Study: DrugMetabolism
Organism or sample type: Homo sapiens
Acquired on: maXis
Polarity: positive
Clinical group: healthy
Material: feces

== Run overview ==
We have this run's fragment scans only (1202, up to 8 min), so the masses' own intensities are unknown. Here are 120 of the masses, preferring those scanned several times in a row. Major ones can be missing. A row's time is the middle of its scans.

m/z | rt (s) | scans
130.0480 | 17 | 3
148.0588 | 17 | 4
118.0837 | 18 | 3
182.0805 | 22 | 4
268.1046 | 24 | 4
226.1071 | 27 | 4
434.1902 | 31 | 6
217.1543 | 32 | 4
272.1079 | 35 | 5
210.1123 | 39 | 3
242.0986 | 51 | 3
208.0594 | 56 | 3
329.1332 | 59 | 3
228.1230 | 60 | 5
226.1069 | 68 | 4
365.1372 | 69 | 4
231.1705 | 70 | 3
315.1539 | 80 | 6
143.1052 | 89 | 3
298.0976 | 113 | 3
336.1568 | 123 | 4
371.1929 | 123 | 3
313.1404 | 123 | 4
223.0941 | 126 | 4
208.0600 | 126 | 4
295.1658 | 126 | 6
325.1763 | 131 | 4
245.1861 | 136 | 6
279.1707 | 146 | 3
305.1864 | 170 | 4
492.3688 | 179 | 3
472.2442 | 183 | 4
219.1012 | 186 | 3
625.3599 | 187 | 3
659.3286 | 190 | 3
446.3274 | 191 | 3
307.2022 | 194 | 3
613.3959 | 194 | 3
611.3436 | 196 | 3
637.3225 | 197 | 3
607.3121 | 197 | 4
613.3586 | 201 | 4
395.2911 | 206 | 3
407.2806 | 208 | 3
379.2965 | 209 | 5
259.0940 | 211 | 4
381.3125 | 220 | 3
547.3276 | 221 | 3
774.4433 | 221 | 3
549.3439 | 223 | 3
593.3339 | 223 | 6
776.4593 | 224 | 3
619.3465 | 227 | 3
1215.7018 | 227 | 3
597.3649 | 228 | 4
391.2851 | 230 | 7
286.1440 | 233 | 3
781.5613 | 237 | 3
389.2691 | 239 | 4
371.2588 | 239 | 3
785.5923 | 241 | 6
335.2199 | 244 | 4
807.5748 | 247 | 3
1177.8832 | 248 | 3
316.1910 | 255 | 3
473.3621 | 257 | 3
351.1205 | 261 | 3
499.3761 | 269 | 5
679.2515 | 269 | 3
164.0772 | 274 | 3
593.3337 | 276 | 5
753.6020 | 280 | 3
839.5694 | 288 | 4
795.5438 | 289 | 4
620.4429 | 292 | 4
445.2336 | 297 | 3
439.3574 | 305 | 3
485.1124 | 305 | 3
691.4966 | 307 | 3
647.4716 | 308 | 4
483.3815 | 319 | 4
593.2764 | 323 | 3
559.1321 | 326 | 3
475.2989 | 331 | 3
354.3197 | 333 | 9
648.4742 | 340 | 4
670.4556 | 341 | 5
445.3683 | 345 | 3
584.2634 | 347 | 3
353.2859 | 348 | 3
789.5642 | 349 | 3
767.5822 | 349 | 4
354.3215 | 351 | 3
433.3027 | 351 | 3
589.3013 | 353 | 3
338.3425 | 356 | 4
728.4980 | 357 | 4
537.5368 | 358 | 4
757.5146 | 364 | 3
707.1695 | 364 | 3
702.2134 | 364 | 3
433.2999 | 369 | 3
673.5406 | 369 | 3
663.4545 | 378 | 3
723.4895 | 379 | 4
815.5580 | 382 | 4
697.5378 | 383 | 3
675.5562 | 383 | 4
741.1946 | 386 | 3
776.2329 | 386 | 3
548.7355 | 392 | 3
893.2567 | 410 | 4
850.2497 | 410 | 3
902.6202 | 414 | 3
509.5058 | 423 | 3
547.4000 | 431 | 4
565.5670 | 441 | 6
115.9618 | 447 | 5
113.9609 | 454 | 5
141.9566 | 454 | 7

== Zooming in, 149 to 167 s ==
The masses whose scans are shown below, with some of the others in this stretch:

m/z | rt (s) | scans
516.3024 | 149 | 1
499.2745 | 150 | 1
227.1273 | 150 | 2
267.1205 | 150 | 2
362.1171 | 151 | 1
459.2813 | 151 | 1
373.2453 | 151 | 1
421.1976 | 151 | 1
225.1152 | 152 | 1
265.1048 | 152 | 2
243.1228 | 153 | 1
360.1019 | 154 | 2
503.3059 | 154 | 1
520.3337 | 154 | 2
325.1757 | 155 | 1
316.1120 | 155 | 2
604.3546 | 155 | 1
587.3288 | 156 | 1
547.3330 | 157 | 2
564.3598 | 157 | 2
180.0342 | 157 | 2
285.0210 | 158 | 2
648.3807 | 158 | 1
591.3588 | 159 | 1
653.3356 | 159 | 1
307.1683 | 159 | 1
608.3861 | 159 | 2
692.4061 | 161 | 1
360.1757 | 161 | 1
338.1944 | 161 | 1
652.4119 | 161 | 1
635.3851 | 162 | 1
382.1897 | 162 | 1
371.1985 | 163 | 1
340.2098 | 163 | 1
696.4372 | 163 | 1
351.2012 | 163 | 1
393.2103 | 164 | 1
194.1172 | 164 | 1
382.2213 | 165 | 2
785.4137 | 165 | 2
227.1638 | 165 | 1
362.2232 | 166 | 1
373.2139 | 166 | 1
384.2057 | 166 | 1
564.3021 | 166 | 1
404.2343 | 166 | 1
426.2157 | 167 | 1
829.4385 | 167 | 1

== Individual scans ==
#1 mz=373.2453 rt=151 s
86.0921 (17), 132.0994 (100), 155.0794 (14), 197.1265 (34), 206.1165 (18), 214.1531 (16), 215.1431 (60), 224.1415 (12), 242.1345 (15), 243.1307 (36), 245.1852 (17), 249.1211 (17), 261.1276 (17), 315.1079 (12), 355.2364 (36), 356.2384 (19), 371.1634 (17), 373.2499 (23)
Best ion formula, uncertain: C17H33N4O5+. This spectrum alone may not be enough to confirm it. Estimated probability 0.70.
Peak formulas, by exact mass:
- 197.1265 C10H17N2O2+
- 214.1531 C10H20N3O2+
- 215.1431 C15H19O+
- 224.1415 C16H18N+
- 242.1345 C10H18N4O3+•
- 245.1852 C12H25N2O3+
- 356.2384 C17H32N4O4+•

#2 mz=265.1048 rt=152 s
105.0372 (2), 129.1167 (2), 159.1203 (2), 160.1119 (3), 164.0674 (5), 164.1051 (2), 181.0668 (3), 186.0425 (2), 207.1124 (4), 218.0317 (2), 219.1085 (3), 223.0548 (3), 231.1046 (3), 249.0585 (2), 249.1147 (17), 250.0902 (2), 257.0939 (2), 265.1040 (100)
Best ion formula, uncertain: C14H17O5+. This scan alone may not settle the call.

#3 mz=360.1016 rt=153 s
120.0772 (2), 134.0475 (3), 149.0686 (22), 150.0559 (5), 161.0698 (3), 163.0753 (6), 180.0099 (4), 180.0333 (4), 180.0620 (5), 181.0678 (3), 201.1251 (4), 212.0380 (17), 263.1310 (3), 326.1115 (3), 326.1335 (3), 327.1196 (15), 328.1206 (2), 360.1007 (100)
[M+H]+ of C17H17N3O4S; best candidate, uncertain: Omeprazole sulfide 5-carboxylic acid, COc1ccc2nc(SCc3ncc(C(=O)O)c(OC)c3C)[nH]c2c1. Estimated probability 0.55. Class: Benzimidazoles.
Candidates for C17H17N3O4S [M+H]+, with the chance of each:
- Omeprazole sulfide 5-carboxylic acid, COc1ccc2nc(SCc3ncc(C(=O)O)c(OC)c3C)[nH]c2c1 (0.55)
- COC(=O)c1c[nH]c(CSc2nc3ccc(OC)cc3[nH]2)c(C)c1=O (in silico) (0.04)
- COC(=O)c1cnc(CSc2nc3ccc(OC)cc3[nH]2)cc1OC (in silico) (0.03)
- other (0.38)
Peak formulas, by exact mass:
- 120.0772 C3H10N3O2+
- 134.0475 C7H6N2O+•
- 161.0698 C9H9N2O+
- 163.0753 C10H11O2+
- 180.0099 C8H6NO2S+
- 180.0333 C8H8N2OS+•
- 181.0678 C10H13OS+
- 212.0380 C9H10NO3S+
- 326.1115 C17H16N3O4+ (loss of H2S)
- 327.1196 C17H17N3O4+•
- 360.1007 precursor

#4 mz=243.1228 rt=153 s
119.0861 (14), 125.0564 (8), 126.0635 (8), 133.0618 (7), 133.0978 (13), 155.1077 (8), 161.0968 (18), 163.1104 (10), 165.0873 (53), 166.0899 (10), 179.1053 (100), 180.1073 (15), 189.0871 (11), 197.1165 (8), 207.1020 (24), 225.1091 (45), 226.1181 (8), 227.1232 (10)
Best ion formula, uncertain: C12H19O5+. Another ion of the same compound would help confirm this.

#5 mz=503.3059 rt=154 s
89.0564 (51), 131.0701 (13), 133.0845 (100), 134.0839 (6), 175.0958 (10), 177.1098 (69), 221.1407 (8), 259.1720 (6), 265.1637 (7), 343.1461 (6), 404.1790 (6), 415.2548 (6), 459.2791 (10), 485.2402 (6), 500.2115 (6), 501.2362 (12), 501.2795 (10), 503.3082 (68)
[M+H]+ of C22H46O12, probably undecaethylene glycol, OCCOCCOCCOCCOCCOCCOCCOCCOCCOCCOCCO. Estimated probability 0.79. Class: Organooxygen compounds. This scan alone may not settle the call.
Candidates for C22H46O12 [M+H]+, with the chance of each:
- undecaethylene glycol, OCCOCCOCCOCCOCCOCCOCCOCCOCCOCCOCCO (0.79)
- other (0.21)
Peak formulas, by exact mass:
- 131.0701 C6H11O3+
- 133.0845 C6H13O3+
- 175.0958 C8H15O4+
- 265.1637 C12H25O6+
- 415.2548 C18H39O10+ (loss of C4H8O2)
- 459.2791 C20H43O11+ (loss of C2H4O)
- 503.3082 precursor

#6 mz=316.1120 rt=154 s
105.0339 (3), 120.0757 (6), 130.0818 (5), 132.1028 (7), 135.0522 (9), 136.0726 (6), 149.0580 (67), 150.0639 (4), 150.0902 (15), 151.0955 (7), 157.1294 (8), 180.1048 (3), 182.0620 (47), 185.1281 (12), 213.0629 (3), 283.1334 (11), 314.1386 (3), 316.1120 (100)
Ion C16H18N3O2S+, likely [M+H]+ of C16H17N3O2S; structure open. Estimated probability 0.91. Class: Benzimidazoles. This scan alone may not settle the call.
Peak formulas, by exact mass:
- 105.0339 C7H5O+
- 120.0757 C3H10N3O2+
- 150.0902 C9H12NO+
- 182.0620 C9H12NOS+
- 316.1120 precursor

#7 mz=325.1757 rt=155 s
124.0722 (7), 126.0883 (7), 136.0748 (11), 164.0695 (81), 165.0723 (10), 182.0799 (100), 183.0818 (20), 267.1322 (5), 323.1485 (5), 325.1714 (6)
Ion formula C16H25N2O5+; adduct and structure open. This scan alone may not settle the call. Estimated probability 0.94.
Peak formulas, by exact mass:
- 136.0748 C8H10NO+
- 164.0695 C9H10NO2+
- 182.0799 C9H12NO3+
- 267.1322 C13H19N2O4+ (loss of C3H6O)
- 325.1714 precursor

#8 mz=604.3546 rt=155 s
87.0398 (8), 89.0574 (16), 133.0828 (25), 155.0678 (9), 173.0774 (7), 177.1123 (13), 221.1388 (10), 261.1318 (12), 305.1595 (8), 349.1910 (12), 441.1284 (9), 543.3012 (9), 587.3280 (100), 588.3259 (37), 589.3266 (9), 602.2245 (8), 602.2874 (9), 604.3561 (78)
Ion C26H54NO14+, likely [M+NH4]+ of C26H50O14; structure open. This scan alone may not settle the call. Estimated probability 0.86.
Candidates for C26H50O14 [M+NH4]+, with the chance of each:
- OCCOCCOCCOCCOCCOC1COC2C(OCCOCCOCCOCCOCCO)COC12 (in silico) (0.08)
- O=C(CCCCC(=O)OCCOCCOCCOCCOCCO)OCCOCCOCCOCCOCCO (in silico) (0.03)
- other (0.89)
Peak formulas, by exact mass:
- 177.1123 C8H17O4+
- 221.1388 C10H21O5+
- 261.1318 C12H21O6+
- 305.1595 C14H25O7+
- 543.3012 C24H47O13+ (loss of C2H7NO)
- 587.3280 C26H51O14+ (loss of NH3)
- 604.3561 precursor

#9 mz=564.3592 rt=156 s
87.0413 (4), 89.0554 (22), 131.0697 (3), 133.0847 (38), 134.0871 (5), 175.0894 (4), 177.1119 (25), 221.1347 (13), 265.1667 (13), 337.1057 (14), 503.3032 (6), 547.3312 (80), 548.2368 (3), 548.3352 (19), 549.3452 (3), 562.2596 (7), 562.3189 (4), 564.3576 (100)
[M+NH4]+ of C24H50O13, probably dodecaethylene glycol, OCCOCCOCCOCCOCCOCCOCCOCCOCCOCCOCCOCCO. This scan alone may not settle the call. Estimated probability 0.80.
Candidates for C24H50O13 [M+NH4]+, with the chance of each:
- dodecaethylene glycol, OCCOCCOCCOCCOCCOCCOCCOCCOCCOCCOCCOCCO (0.80)
- other (0.20)
Peak formulas, by exact mass:
- 131.0697 C6H11O3+
- 133.0847 C6H13O3+
- 177.1119 C8H17O4+
- 265.1667 C15H23NO3+•
- 503.3032 C22H47O12+ (loss of C2H7NO)
- 547.3312 C24H51O13+ (loss of NH3)
- 564.3576 precursor

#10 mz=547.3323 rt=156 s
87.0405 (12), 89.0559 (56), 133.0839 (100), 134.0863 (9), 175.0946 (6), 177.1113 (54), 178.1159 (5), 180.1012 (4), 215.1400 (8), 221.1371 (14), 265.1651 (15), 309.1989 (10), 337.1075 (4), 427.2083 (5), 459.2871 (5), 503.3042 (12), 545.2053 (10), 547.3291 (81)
Appears at about the same time as scan 9, and together they fit one molecule, C24H50O13, as [M+NH4]+ there and [M+H]+ here. So this ion is probably C24H51O13+.

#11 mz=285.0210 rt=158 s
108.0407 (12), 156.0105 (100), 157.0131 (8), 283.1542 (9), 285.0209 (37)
[M+H]+ of C10H9ClN4O2S; best candidate, uncertain: Sulfaclozine, Nc1ccc(S(=O)(=O)Nc2cncc(Cl)n2)cc1. Estimated probability 0.52. Class: Benzene and substituted derivatives. This scan alone may not settle the call.
Candidates for C10H9ClN4O2S [M+H]+, with the chance of each:
- Sulfaclozine, Nc1ccc(S(=O)(=O)Nc2cncc(Cl)n2)cc1 (0.52)
- Sulfachloropyridazine, Nc1ccc(S(=O)(=O)Nc2ccc(Cl)nn2)cc1 (0.22)
- other (0.26)
Peak formulas, by exact mass:
- 156.0105 C6H6NO2S+
- 285.0209 precursor

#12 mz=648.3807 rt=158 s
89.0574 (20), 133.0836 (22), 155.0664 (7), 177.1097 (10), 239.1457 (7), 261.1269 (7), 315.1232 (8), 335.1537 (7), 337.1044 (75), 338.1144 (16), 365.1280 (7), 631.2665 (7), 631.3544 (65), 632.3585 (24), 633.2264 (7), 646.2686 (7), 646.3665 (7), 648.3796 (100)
Best ion formula, uncertain: C28H58NO15+. Estimated probability 0.74.
Candidates for C28H54O15 [M+NH4]+, with the chance of each:
- O=C(O)CCCCC(=O)OCCOCCOCCOCCOCCOCCOCCOCCOCCOCCOCCO (0.04)
- OCCOCCOCCOCCOCCOCCOC1COC2C(OCCOCCOCCOCCOCCO)COC12 (in silico) (0.03)
- O=C(CCCCC(=O)OCCOCCOCCOCCOCCOCCO)OCCOCCOCCOCCOCCO (in silico) (0.03)
- other (0.90)
Peak formulas, by exact mass:
- 261.1269 C19H17O+
- 315.1232 C18H19O5+
- 337.1044 C20H17O5+
- 365.1280 C11H25O13+
- 631.3544 C28H55O15+ (loss of NH3)
- 648.3796 precursor

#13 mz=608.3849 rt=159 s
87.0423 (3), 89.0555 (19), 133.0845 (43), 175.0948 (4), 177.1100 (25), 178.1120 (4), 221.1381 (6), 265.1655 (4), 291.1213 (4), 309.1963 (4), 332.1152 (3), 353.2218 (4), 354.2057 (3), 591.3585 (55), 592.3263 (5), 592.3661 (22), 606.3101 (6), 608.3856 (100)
[M+NH4]+ of C26H54O14, probably HO-PEG13-OH, OCCOCCOCCOCCOCCOCCOCCOCCOCCOCCOCCOCCOCCO. Estimated probability 0.82. Class: Organooxygen compounds.
Candidates for C26H54O14 [M+NH4]+, with the chance of each:
- HO-PEG13-OH, OCCOCCOCCOCCOCCOCCOCCOCCOCCOCCOCCOCCOCCO (0.82)
- other (0.18)
Peak formulas, by exact mass:
- 133.0845 C6H13O3+
- 175.0948 C8H15O4+
- 177.1100 C8H17O4+
- 221.1381 C10H21O5+
- 291.1213 C16H19O5+
- 332.1152 C10H22NO11+
- 591.3585 C26H55O14+ (loss of NH3)
- 608.3856 precursor

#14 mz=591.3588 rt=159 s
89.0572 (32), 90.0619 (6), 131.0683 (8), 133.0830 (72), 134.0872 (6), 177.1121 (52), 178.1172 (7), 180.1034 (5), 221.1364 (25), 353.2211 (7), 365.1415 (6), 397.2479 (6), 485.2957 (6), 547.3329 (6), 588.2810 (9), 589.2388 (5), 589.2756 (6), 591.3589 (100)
Appears at about the same time as scan 13, and the two masses fit one molecule, C26H54O14, as [M+NH4]+ there and [M+H]+ here. The ion is then C26H55O14+.

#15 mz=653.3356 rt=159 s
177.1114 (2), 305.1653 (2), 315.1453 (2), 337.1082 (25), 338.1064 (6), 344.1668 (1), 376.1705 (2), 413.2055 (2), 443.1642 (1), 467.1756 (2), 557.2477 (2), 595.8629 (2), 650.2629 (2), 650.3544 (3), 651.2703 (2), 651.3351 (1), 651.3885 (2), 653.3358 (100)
Best ion formula, uncertain: C28H54NaO15+. Another ion of the same compound would help confirm this. Estimated probability 0.72.
Peak formulas, by exact mass:
- 177.1114 C8H17O4+
- 337.1082 C11H22NaO10+
- 653.3358 precursor

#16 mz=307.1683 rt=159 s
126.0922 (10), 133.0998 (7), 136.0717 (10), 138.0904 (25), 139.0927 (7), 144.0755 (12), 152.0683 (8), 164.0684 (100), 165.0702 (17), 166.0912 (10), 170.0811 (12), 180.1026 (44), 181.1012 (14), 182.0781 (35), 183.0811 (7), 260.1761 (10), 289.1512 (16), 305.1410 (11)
No confident formula. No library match.

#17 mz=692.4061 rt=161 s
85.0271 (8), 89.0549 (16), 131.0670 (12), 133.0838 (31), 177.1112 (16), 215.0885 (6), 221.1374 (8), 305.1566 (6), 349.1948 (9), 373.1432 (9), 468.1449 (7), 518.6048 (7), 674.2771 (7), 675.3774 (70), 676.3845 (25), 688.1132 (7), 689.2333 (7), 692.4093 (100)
Precursor loses NH3 to 675.3774. No confident formula. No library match.

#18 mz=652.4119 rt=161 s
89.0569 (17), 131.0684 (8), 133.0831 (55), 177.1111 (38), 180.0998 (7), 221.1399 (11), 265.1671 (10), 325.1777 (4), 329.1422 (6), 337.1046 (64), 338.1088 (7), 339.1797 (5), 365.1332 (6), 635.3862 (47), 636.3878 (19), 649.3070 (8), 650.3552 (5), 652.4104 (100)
Ion formula C28H62NO15+; adduct and structure open.

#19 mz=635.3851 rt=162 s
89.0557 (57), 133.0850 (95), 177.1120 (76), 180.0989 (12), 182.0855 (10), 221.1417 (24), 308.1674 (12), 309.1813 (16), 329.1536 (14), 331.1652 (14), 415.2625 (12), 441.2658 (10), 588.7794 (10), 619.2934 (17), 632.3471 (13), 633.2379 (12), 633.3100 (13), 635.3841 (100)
[M+H]+ of C28H58O15, probably HO-PEG14-OH, OCCOCCOCCOCCOCCOCCOCCOCCOCCOCCOCCOCCOCCOCCO. Estimated probability 0.85. Class: Organooxygen compounds.
Candidates for C28H58O15 [M+H]+, with the chance of each:
- HO-PEG14-OH, OCCOCCOCCOCCOCCOCCOCCOCCOCCOCCOCCOCCOCCOCCO (0.85)
- other (0.15)
Peak formulas, by exact mass:
- 133.0850 C6H13O3+
- 177.1120 C8H17O4+
- 309.1813 C21H25O2+
- 329.1536 C23H21O2+
- 441.2658 C20H41O10+
- 635.3841 precursor

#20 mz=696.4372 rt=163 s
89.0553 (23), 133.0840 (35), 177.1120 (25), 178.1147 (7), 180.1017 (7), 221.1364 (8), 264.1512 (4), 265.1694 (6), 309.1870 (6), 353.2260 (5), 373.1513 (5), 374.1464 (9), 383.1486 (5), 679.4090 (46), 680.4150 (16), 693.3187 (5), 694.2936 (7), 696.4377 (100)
C30H62O16, seen as [M+NH4]+; assigned to HO-PEG15-OH, OCCOCCOCCOCCOCCOCCOCCOCCOCCOCCOCCOCCOCCOCCOCCO.

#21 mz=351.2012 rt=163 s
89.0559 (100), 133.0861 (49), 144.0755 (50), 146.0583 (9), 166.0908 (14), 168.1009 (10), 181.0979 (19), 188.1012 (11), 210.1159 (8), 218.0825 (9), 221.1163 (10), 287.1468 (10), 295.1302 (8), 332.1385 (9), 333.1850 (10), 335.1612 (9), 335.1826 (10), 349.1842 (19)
Fragments with one fitting formula: 144.0755 C5H10N3O2+, 133.0861 C6H13O3+. No confident formula. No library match.

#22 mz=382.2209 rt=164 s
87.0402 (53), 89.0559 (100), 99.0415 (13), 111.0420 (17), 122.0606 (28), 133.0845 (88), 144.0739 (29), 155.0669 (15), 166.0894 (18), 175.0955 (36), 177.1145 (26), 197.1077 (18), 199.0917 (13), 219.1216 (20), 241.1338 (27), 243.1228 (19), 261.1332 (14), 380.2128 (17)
Fragments with one fitting formula: 122.0606 C7H8NO+. No confident formula. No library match.

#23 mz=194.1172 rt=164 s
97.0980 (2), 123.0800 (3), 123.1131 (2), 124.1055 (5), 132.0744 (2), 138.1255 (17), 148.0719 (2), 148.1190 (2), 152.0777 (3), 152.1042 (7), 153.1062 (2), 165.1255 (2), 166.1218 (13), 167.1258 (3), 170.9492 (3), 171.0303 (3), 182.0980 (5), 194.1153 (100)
Ion formula C11H16NO2+; adduct and structure open.

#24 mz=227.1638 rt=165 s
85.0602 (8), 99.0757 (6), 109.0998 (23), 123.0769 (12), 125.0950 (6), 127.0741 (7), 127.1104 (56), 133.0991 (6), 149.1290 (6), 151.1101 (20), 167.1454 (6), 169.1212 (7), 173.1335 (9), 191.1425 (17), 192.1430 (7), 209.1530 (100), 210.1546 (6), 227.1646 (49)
Ion C13H23O3+, likely [M+H]+ of C13H22O3; structure open. Estimated probability 0.87.
Candidates for C13H22O3 [M+H]+, with the chance of each:
- 6,6-dimethyl-2,5,10-undecanetrione, CC(=O)CCCC(C)(C)C(=O)CCC(C)=O (0.19)
- other (0.81)
Peak formulas, by exact mass:
- 109.0998 C8H13+
- 125.0950 C8H13O+
- 127.0741 C7H11O2+
- 127.1104 C8H15O+
- 151.1101 C10H15O+ (loss of C3H8O2)
- 169.1212 C10H17O2+ (loss of C3H6O)
- 191.1425 C13H19O+ (loss of 2 H2O)
- 209.1530 C13H21O2+ (loss of H2O)
- 227.1646 precursor

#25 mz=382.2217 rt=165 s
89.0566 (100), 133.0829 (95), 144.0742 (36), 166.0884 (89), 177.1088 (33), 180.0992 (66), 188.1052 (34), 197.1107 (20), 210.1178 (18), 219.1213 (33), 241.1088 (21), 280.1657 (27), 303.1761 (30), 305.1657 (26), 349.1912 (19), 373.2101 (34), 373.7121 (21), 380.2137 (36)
No confident formula. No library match.

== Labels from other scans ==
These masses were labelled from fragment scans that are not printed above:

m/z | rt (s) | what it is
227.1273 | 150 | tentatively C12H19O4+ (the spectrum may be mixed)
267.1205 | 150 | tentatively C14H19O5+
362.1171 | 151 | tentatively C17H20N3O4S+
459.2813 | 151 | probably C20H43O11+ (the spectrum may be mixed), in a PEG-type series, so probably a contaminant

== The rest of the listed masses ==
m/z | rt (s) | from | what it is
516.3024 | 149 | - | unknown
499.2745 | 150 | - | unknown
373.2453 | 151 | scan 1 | tentatively C17H33N4O5+
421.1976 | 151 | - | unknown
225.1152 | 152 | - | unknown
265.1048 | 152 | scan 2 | tentatively C14H17O5+
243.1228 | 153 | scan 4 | tentatively C12H19O5+
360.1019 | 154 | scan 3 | tentatively Omeprazole sulfide 5-carboxylic acid, C17H17N3O4S [M+H]+
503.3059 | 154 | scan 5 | likely undecaethylene glycol, C22H46O12 [M+H]+, usually a lab contaminant
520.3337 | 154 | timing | probably [M+NH4]+ of the molecule that gives 503.3059 (likely undecaethylene glycol), usually a lab contaminant
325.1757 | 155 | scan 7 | probably C16H25N2O5+
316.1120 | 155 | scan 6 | probably C16H17N3O2S [M+H]+
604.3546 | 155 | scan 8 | probably C26H50O14 [M+NH4]+
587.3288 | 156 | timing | probably [M+H]+ of the molecule that gives 604.3546 (C26H50O14)
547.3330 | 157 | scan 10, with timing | probably [M+H]+ of the molecule that gives 564.3598 (likely dodecaethylene glycol), usually a lab contaminant
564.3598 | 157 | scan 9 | likely dodecaethylene glycol, C24H50O13 [M+NH4]+, usually a lab contaminant
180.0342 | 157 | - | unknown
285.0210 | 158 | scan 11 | tentatively Sulfaclozine, C10H9ClN4O2S [M+H]+, often an added standard
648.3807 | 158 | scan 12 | tentatively C28H58NO15+
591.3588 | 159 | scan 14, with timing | probably [M+H]+ of the molecule that gives 608.3861 (likely HO-PEG13-OH), usually a lab contaminant
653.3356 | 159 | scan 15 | tentatively C28H54NaO15+
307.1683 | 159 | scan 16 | unknown
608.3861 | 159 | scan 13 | likely HO-PEG13-OH, C26H54O14 [M+NH4]+, usually a lab contaminant
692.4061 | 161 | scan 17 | unknown
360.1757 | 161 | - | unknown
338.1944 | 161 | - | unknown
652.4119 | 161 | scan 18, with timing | probably [M+NH4]+ of the molecule that gives 635.3851 (likely HO-PEG14-OH), usually a lab contaminant
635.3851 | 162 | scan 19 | likely HO-PEG14-OH, C28H58O15 [M+H]+, usually a lab contaminant
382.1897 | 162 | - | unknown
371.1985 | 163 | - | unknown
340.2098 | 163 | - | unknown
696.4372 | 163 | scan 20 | likely HO-PEG15-OH, C30H62O16 [M+NH4]+, usually a lab contaminant
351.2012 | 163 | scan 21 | unknown
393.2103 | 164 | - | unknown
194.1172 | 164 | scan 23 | probably C11H16NO2+
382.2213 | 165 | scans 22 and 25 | unknown
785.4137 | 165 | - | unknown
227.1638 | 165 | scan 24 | probably C13H22O3 [M+H]+
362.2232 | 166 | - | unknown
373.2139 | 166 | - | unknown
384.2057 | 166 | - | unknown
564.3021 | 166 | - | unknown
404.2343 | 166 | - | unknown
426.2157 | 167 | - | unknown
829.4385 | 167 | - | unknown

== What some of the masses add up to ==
- At 154 s, 2 masses probably come from one molecule, likely undecaethylene glycol (C22H46O12), usually a lab contaminant: 503.3059 [M+H]+ and 520.3337 [M+NH4]+.
- At 155 s, 2 masses probably come from one molecule, C26H50O14: 604.3546 [M+NH4]+ and 587.3288 [M+H]+.
- At 157 s, 2 masses probably come from one molecule, likely dodecaethylene glycol (C24H50O13), usually a lab contaminant: 564.3598 [M+NH4]+ and 547.3330 [M+H]+.
- At 159 s, 2 masses probably come from one molecule, likely HO-PEG13-OH (C26H54O14), usually a lab contaminant: 608.3861 [M+NH4]+ and 591.3588 [M+H]+.
- At 162 s, 2 masses probably come from one molecule, likely HO-PEG14-OH (C28H58O15), usually a lab contaminant: 635.3851 [M+H]+ and 652.4119 [M+NH4]+.